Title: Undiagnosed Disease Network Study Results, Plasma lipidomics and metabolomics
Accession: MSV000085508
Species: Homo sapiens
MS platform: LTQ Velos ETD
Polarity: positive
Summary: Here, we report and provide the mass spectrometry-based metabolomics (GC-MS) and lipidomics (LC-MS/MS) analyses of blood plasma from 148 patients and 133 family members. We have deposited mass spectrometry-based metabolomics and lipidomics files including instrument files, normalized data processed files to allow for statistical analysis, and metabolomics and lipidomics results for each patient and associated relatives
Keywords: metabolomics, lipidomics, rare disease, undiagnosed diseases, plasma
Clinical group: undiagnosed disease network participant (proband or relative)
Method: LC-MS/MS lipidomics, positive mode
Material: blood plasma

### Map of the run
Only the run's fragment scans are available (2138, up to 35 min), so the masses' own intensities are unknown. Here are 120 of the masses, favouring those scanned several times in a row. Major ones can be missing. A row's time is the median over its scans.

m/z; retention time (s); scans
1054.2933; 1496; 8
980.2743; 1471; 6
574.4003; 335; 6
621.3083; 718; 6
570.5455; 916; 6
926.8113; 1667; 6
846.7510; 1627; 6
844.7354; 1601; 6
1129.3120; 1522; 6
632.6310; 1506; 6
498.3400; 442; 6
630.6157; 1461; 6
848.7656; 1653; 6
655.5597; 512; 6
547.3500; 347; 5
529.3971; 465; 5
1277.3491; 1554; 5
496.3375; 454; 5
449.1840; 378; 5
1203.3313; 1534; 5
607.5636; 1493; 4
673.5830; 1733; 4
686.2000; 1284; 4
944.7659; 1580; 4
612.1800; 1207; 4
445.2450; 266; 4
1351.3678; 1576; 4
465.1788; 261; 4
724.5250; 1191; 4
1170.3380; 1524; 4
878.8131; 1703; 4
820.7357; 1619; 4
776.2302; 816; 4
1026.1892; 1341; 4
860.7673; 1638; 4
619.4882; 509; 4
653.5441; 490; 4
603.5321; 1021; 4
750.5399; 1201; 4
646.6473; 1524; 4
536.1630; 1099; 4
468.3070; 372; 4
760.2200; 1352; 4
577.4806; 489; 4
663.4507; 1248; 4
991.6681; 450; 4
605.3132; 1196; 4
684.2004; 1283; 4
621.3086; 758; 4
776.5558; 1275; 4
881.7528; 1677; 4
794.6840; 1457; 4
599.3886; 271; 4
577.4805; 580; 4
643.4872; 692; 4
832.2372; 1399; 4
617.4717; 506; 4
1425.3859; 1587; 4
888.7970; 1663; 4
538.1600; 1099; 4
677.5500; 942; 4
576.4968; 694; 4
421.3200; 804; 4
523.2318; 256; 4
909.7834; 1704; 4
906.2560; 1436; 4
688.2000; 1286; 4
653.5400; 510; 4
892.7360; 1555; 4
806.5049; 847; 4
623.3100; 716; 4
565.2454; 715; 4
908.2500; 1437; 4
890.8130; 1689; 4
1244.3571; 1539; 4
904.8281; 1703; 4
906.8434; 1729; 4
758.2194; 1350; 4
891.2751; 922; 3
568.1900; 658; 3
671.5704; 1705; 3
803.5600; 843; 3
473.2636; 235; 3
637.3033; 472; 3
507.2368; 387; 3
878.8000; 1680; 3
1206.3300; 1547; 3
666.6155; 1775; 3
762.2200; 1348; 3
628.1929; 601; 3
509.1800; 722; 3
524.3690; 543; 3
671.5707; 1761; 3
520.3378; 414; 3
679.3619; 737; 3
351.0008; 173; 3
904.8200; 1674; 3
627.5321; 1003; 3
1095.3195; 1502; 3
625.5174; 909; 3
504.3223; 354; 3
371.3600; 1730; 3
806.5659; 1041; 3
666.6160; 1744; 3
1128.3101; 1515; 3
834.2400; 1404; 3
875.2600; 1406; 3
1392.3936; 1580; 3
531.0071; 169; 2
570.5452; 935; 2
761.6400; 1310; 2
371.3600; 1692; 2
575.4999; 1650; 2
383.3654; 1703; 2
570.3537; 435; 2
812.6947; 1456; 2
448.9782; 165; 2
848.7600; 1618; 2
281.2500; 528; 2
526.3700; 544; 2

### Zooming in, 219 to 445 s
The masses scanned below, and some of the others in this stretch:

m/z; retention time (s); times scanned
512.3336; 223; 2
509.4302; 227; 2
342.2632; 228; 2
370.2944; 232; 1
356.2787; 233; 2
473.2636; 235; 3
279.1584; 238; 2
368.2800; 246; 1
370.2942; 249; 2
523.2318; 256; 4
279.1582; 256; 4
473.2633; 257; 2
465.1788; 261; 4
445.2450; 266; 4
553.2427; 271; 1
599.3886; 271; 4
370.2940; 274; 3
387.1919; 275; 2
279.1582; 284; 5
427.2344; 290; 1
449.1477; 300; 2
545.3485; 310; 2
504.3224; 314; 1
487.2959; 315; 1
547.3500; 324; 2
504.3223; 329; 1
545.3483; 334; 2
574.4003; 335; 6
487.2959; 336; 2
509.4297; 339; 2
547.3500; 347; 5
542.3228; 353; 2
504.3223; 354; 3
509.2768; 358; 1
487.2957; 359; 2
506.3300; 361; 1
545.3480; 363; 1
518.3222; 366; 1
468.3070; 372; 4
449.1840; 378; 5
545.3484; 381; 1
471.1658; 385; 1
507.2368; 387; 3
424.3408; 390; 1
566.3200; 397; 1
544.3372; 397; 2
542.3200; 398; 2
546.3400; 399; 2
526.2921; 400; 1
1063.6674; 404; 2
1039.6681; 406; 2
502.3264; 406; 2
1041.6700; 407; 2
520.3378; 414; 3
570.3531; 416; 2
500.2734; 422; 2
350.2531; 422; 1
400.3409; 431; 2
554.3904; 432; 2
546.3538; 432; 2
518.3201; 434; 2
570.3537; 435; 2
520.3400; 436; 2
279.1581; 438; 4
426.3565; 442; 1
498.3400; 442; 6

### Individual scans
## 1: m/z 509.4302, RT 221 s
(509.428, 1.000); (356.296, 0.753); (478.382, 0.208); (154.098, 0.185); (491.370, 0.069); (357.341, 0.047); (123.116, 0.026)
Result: Ion formula probably C30H57N2O4+. This scan alone may not settle the call.

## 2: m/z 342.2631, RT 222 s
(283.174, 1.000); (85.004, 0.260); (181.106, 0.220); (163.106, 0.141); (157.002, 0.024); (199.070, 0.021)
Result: Ion formula probably C19H36NO4+. This scan alone may not settle the call. Some main peaks are unassigned, so the spectrum may be mixed.

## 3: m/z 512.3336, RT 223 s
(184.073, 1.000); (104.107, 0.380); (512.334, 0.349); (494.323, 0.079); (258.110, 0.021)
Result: A weak lead: LPC 16:0;O, C24H50NO8P, [M+H]+. Confidence 0.99.
Annotated peaks:
- 512.334 C24H51NO8P+ (precursor)
- 494.323 C24H49NO7P+
- 184.073 C5H15NO4P+
- 104.107 C5H14NO+

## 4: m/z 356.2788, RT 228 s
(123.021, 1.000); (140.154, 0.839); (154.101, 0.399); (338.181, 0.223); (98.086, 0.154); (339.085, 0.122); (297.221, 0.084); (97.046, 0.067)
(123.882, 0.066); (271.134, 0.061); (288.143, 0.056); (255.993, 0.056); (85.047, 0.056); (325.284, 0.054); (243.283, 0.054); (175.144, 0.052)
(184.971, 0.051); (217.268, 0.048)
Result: Ion formula probably C20H38NO4+. This scan alone may not settle the call. Some main peaks are unassigned, so the spectrum may be mixed.

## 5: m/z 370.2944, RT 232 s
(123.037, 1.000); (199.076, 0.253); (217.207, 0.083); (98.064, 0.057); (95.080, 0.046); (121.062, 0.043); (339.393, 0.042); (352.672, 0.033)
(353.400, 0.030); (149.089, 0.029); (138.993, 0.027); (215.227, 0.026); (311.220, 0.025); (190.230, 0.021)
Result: Ion formula probably C21H40NO4+. This scan alone may not settle the call.

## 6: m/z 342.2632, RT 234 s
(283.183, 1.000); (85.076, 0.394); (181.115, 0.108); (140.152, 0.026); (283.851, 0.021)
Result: Composition C19H36NO4+; not identified further. This scan alone may not settle the call. Some main peaks are unassigned, so the spectrum may be mixed.

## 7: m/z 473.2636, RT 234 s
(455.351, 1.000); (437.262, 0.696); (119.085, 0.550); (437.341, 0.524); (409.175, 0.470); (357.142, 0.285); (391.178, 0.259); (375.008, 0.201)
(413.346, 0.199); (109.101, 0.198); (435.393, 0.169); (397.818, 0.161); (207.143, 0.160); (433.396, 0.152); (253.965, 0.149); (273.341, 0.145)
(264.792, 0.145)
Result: Small ions: 119.085 C9H11+, 109.101 C8H13+.

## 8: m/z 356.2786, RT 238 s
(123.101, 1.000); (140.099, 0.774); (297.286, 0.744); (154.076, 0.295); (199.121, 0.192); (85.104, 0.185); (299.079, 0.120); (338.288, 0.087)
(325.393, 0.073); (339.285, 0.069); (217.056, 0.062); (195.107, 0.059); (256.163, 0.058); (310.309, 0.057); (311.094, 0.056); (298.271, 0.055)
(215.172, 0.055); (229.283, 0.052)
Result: Ion formula probably C20H38NO4+. This scan alone may not settle the call. Some main peaks are unassigned, so the spectrum may be mixed.

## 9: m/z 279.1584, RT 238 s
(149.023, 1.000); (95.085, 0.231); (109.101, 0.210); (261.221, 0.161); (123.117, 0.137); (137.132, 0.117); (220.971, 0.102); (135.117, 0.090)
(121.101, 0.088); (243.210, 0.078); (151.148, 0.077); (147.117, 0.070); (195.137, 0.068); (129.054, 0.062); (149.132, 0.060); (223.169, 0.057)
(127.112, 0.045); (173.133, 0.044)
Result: C16H23O4+; most likely C16H22O4 as [M+H]+. No structure assigned. Confidence 0.89. Likely class: Benzene and substituted derivatives. This scan alone may not settle the call.
Annotated peaks:
- 223.169 C14H23O2+
- 195.137 C12H19O2+
- 173.133 C13H17+
- 151.148 C11H19+
- 149.132 C11H17+
- 149.023 C8H5O3+
- 147.117 C11H15+
- 137.132 C10H17+
- 135.117 C10H15+
- 129.054 C6H9O3+
- 127.112 C8H15O+
- 123.117 C9H15+
- 121.101 C9H13+
- 109.101 C8H13+
- 95.085 C7H11+
Candidates for C16H22O4 [M+H]+, with the chance of each:
- Dibutyl phthalate, CCCCOC(=O)c1ccccc1C(=O)OCCCC, p=0.10
- Diisobutyl phthalate, CC(C)COC(=O)c1ccccc1C(=O)OCC(C)C, p=0.03
- other, p=0.87

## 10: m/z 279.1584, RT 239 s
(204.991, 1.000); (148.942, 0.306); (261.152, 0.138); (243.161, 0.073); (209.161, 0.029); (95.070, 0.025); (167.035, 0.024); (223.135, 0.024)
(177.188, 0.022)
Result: Composition C16H23O4+; not identified further. This scan alone may not settle the call. Some main peaks are unassigned, so the spectrum may be mixed.

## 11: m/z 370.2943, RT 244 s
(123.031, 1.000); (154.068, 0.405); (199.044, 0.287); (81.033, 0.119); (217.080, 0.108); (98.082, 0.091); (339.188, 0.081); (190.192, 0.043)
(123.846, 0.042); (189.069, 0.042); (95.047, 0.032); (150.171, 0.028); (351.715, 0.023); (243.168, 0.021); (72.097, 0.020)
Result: Ion formula probably C21H40NO4+. Confidence 0.60.
Annotated peaks:
- 123.031 C6H5NO2+•
- 81.033 C5H5O+

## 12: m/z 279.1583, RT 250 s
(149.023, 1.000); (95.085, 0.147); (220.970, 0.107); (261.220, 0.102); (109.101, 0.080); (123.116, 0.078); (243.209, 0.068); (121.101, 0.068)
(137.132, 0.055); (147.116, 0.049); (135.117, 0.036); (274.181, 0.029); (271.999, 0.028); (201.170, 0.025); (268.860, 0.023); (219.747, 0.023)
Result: C16H23O4+; most likely C16H22O4 as [M+H]+. No structure assigned. Confidence 0.95. Likely class: Benzene and substituted derivatives.
Annotated peaks:
- 149.023 C8H5O3+
- 147.116 C11H15+
- 137.132 C10H17+
- 123.116 C9H15+
- 121.101 C9H13+
- 109.101 C8H13+
- 95.085 C7H11+

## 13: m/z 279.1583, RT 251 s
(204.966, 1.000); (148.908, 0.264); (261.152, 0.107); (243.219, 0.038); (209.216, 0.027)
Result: Composition C16H23O4+; not identified further. This scan alone may not settle the call. Some main peaks are unassigned, so the spectrum may be mixed.

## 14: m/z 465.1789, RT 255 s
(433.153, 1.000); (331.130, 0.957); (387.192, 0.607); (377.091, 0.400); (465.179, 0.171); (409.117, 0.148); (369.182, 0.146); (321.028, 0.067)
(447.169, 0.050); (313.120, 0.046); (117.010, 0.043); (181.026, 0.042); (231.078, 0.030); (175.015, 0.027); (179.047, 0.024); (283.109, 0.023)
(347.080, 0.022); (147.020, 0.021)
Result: Losses from the precursor: CH4O to 433.153, C4H8 to 409.117.

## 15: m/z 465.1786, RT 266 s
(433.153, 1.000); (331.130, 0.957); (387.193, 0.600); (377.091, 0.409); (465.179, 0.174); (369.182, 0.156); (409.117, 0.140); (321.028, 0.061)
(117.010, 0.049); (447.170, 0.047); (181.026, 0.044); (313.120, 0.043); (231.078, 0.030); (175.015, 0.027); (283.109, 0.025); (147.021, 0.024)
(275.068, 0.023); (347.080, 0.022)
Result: Losses from the precursor: CH4O to 433.153, C4H8 to 409.117. Candidate ion formulas, none certain: C20H35O8P2+ 0.58. Top candidate: [M+H]+ of C20H34O8P2. Assuming C20H35O8P2+: peaks explained: 447.170 C20H33O7P2+, 433.153 C19H31O7P2+, 409.117 C16H27O8P2+, 377.091 C15H23O7P2+, 369.182 C19H30O5P+, 321.028 C11H15O7P2+, 313.120 C15H22O5P+, 181.026 C5H10O5P+.

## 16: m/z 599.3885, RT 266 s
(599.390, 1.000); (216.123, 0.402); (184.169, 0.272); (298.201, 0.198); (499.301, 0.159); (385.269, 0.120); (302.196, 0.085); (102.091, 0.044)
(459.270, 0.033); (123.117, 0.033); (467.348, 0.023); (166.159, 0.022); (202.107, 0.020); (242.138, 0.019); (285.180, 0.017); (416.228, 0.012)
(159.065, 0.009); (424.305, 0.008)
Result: Small ions: 166.159 C11H20N+, 123.117 C9H15+. Candidate ion formulas, none certain: C31H55N2O9+ 0.27.

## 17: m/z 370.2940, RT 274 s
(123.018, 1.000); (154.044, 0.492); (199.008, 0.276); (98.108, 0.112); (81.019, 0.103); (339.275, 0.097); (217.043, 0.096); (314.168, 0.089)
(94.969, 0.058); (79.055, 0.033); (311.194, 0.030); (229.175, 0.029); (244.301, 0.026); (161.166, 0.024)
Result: Ion formula probably C21H40NO4+. This scan alone may not settle the call. Some main peaks are unassigned, so the spectrum may be mixed.

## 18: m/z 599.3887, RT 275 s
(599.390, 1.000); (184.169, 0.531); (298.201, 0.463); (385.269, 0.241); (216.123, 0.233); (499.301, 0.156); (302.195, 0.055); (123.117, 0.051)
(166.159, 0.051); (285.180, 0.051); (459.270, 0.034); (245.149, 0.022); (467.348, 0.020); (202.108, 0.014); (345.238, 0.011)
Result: Small ions: 166.159 C11H20N+, 123.117 C9H15+. Candidate ion formulas, none certain: C31H55N2O9+ 0.38.

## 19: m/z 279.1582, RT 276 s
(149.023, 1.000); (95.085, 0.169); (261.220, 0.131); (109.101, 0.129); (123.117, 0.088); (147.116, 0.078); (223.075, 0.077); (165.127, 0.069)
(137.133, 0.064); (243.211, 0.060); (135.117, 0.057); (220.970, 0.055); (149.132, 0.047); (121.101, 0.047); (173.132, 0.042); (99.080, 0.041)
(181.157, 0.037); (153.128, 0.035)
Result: C16H23O4+; most likely C16H22O4 as [M+H]+. No structure assigned. This scan alone may not settle the call. Confidence 0.82.
Annotated peaks:
- 173.132 C13H17+
- 165.127 C11H17O+
- 149.132 C11H17+
- 149.023 C8H5O3+
- 147.116 C11H15+
- 137.133 C10H17+
- 135.117 C10H15+
- 123.117 C9H15+
- 121.101 C9H13+
- 109.101 C8H13+
- 99.080 C6H11O+
- 95.085 C7H11+
Candidates for C16H22O4 [M+H]+, with the chance of each:
- Dibutyl phthalate, CCCCOC(=O)c1ccccc1C(=O)OCCCC, p=0.09
- Diisobutyl phthalate, CC(C)COC(=O)c1ccccc1C(=O)OCC(C)C, p=0.03
- other, p=0.88

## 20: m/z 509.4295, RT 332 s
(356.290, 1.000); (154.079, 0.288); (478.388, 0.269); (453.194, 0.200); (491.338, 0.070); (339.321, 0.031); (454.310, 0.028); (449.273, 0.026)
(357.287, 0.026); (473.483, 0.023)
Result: Losses from the precursor: CH5N to 478.388. Candidate ion formulas, none certain: C30H57N2O4+ 0.11.

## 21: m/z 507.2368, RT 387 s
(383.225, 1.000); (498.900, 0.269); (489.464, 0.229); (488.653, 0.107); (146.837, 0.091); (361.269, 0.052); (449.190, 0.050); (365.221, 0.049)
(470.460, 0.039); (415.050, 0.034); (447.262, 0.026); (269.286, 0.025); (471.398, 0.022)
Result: Unknown.

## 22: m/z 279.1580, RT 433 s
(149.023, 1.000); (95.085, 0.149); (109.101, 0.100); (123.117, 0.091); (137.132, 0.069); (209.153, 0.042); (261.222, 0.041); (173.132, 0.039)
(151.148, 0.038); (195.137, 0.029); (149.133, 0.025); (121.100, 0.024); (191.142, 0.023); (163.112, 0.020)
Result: C16H23O4+; most likely C16H22O4 as [M+H]+. No structure assigned. Confidence 0.95. Likely class: Benzene and substituted derivatives.
Annotated peaks:
- 209.153 C13H21O2+
- 149.023 C8H5O3+
- 137.132 C10H17+
- 123.117 C9H15+
- 109.101 C8H13+
- 95.085 C7H11+

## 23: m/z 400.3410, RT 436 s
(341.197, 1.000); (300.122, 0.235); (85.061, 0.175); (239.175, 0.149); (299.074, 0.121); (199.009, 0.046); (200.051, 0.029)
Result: Composition C23H46NO4+; not identified further. This scan alone may not settle the call. Some main peaks are unassigned, so the spectrum may be mixed.

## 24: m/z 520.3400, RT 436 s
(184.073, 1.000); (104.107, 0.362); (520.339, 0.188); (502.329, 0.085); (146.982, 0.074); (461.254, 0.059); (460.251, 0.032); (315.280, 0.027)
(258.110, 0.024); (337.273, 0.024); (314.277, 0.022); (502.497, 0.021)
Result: C26H51NO7P+; most likely C26H50NO7P as [M+H]+. No structure assigned. Confidence 0.96.
Annotated peaks:
- 520.339 C26H51NO7P+ (precursor)
- 502.329 C26H49NO6P+
- 184.073 C5H15NO4P+
- 104.107 C5H14NO+

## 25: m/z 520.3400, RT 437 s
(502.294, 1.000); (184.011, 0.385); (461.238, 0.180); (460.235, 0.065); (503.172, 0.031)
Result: Composition C26H51NO7P+; not identified further. This scan alone may not settle the call. Some main peaks are unassigned, so the spectrum may be mixed.

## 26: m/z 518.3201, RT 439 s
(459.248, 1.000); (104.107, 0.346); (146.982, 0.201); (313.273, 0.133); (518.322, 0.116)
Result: Probably LPC 16:0, C24H50NO7P, as [M+Na]+. Confidence 0.73.
Annotated peaks:
- 518.322 C24H50NNaO7P+ (precursor)
- 459.248 C21H41NaO7P+
- 313.273 C19H37O3+
- 146.982 C2H5NaO4P+
- 104.107 C5H14NO+

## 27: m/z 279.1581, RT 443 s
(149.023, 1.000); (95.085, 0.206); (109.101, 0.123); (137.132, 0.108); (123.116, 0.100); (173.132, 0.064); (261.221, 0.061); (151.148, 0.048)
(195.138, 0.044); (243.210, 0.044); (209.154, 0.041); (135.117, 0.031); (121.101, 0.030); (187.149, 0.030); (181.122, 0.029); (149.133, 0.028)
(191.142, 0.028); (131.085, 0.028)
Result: C16H23O4+; most likely C16H22O4 as [M+H]+. No structure assigned. Confidence 0.99. Likely class: Benzene and substituted derivatives.
Annotated peaks:
- 209.154 C13H21O2+
- 195.138 C12H19O2+
- 173.132 C13H17+
- 151.148 C11H19+
- 149.023 C8H5O3+
- 137.132 C10H17+
- 123.116 C9H15+
- 109.101 C8H13+
- 95.085 C7H11+

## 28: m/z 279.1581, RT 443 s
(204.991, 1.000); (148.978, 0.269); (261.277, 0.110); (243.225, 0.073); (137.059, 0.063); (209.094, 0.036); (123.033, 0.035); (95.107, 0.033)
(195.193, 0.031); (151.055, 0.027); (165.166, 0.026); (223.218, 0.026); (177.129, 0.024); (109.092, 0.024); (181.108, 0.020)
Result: Composition C16H23O4+; not identified further. This scan alone may not settle the call. Some main peaks are unassigned, so the spectrum may be mixed.

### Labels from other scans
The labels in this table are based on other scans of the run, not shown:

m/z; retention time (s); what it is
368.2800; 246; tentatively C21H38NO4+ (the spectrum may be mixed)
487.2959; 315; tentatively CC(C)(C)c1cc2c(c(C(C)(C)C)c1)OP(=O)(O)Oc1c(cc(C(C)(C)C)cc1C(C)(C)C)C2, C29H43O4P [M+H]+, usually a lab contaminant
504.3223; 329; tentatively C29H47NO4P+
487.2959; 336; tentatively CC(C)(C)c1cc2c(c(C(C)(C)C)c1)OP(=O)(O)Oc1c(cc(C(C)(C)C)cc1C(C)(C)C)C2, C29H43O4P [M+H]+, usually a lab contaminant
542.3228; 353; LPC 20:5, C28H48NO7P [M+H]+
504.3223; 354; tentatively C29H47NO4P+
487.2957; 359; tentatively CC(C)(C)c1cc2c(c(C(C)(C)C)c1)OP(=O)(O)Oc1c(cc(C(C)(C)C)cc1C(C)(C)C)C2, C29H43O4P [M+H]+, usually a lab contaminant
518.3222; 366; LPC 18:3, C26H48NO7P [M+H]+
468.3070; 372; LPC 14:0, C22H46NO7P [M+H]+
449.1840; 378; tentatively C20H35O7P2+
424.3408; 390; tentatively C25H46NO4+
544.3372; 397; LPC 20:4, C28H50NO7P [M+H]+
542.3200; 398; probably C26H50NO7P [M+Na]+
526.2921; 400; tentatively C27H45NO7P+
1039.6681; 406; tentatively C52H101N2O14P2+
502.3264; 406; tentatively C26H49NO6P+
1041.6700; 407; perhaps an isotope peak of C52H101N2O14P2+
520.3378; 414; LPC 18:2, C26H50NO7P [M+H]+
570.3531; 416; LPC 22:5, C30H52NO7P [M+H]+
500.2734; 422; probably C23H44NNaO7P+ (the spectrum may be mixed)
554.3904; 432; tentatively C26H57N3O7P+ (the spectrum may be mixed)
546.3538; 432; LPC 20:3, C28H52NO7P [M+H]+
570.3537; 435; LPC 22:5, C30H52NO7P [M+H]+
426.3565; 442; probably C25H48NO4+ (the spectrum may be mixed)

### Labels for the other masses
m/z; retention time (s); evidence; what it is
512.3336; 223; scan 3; tentatively LPC 16:0;O, C24H50NO8P [M+H]+
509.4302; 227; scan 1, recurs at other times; tentatively C30H57N2O4+ (perhaps background, or a peak's tail)
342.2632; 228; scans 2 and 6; tentatively C19H36NO4+ (the spectrum may be mixed)
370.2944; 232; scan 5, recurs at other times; tentatively C21H40NO4+ (perhaps background, or a peak's tail)
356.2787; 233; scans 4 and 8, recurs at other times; tentatively C20H38NO4+ (the spectrum may be mixed) (perhaps background, or a peak's tail)
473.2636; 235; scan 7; unassigned
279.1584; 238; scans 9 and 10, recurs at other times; probably C16H22O4 [M+H]+ (perhaps background, or a peak's tail)
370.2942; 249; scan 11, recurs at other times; tentatively C21H40NO4+ (perhaps background, or a peak's tail)
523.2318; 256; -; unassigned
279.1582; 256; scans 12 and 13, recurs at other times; probably C16H22O4 [M+H]+ (perhaps background, or a peak's tail)
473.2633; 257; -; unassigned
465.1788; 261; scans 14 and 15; unassigned
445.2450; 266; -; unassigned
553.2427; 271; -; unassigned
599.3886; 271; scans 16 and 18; unassigned
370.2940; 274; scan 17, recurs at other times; tentatively C21H40NO4+ (the spectrum may be mixed) (perhaps background, or a peak's tail)
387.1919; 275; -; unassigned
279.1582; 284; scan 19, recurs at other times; probably C16H22O4 [M+H]+ (perhaps background, or a peak's tail)
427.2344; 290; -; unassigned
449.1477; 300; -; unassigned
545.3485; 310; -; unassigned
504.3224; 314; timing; probably [M+NH4]+ of the molecule that gives 487.2959 (C29H43O4P), usually a lab contaminant
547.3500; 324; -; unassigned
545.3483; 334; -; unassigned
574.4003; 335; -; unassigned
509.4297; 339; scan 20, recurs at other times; unassigned (perhaps background, or a peak's tail)
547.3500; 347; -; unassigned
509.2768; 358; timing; probably [M+Na]+ of the molecule that gives 487.2957 (C29H43O4P), usually a lab contaminant
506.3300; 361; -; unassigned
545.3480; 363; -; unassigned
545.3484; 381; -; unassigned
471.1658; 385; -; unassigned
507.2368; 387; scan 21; unassigned
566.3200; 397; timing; probably [M+Na]+ of the molecule that gives 544.3372 (LPC 20:4)
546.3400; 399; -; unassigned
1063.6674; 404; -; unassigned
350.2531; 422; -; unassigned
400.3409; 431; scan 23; probably C23H46NO4+ (the spectrum may be mixed)
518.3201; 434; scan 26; likely LPC 16:0, C24H50NO7P [M+Na]+
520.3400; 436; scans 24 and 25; probably C26H50NO7P [M+H]+
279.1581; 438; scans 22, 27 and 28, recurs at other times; probably C16H22O4 [M+H]+ (perhaps background, or a peak's tail)
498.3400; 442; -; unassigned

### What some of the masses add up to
- At 315 s, 2 masses probably come from one molecule, tentatively CC(C)(C)c1cc2c(c(C(C)(C)C)c1)OP(=O)(O)Oc1c(cc(C(C)(C)C)cc1C(C)(C)C)C2 (C29H43O4P), usually a lab contaminant: 487.2959 [M+H]+ and 504.3224 [M+NH4]+.
- At 359 s, 2 masses probably come from one molecule, tentatively CC(C)(C)c1cc2c(c(C(C)(C)C)c1)OP(=O)(O)Oc1c(cc(C(C)(C)C)cc1C(C)(C)C)C2 (C29H43O4P), usually a lab contaminant: 487.2957 [M+H]+ and 509.2768 [M+Na]+.
- At 397 s, 2 masses probably come from one molecule, LPC 20:4 (C28H50NO7P): 544.3372 [M+H]+ and 566.3200 [M+Na]+.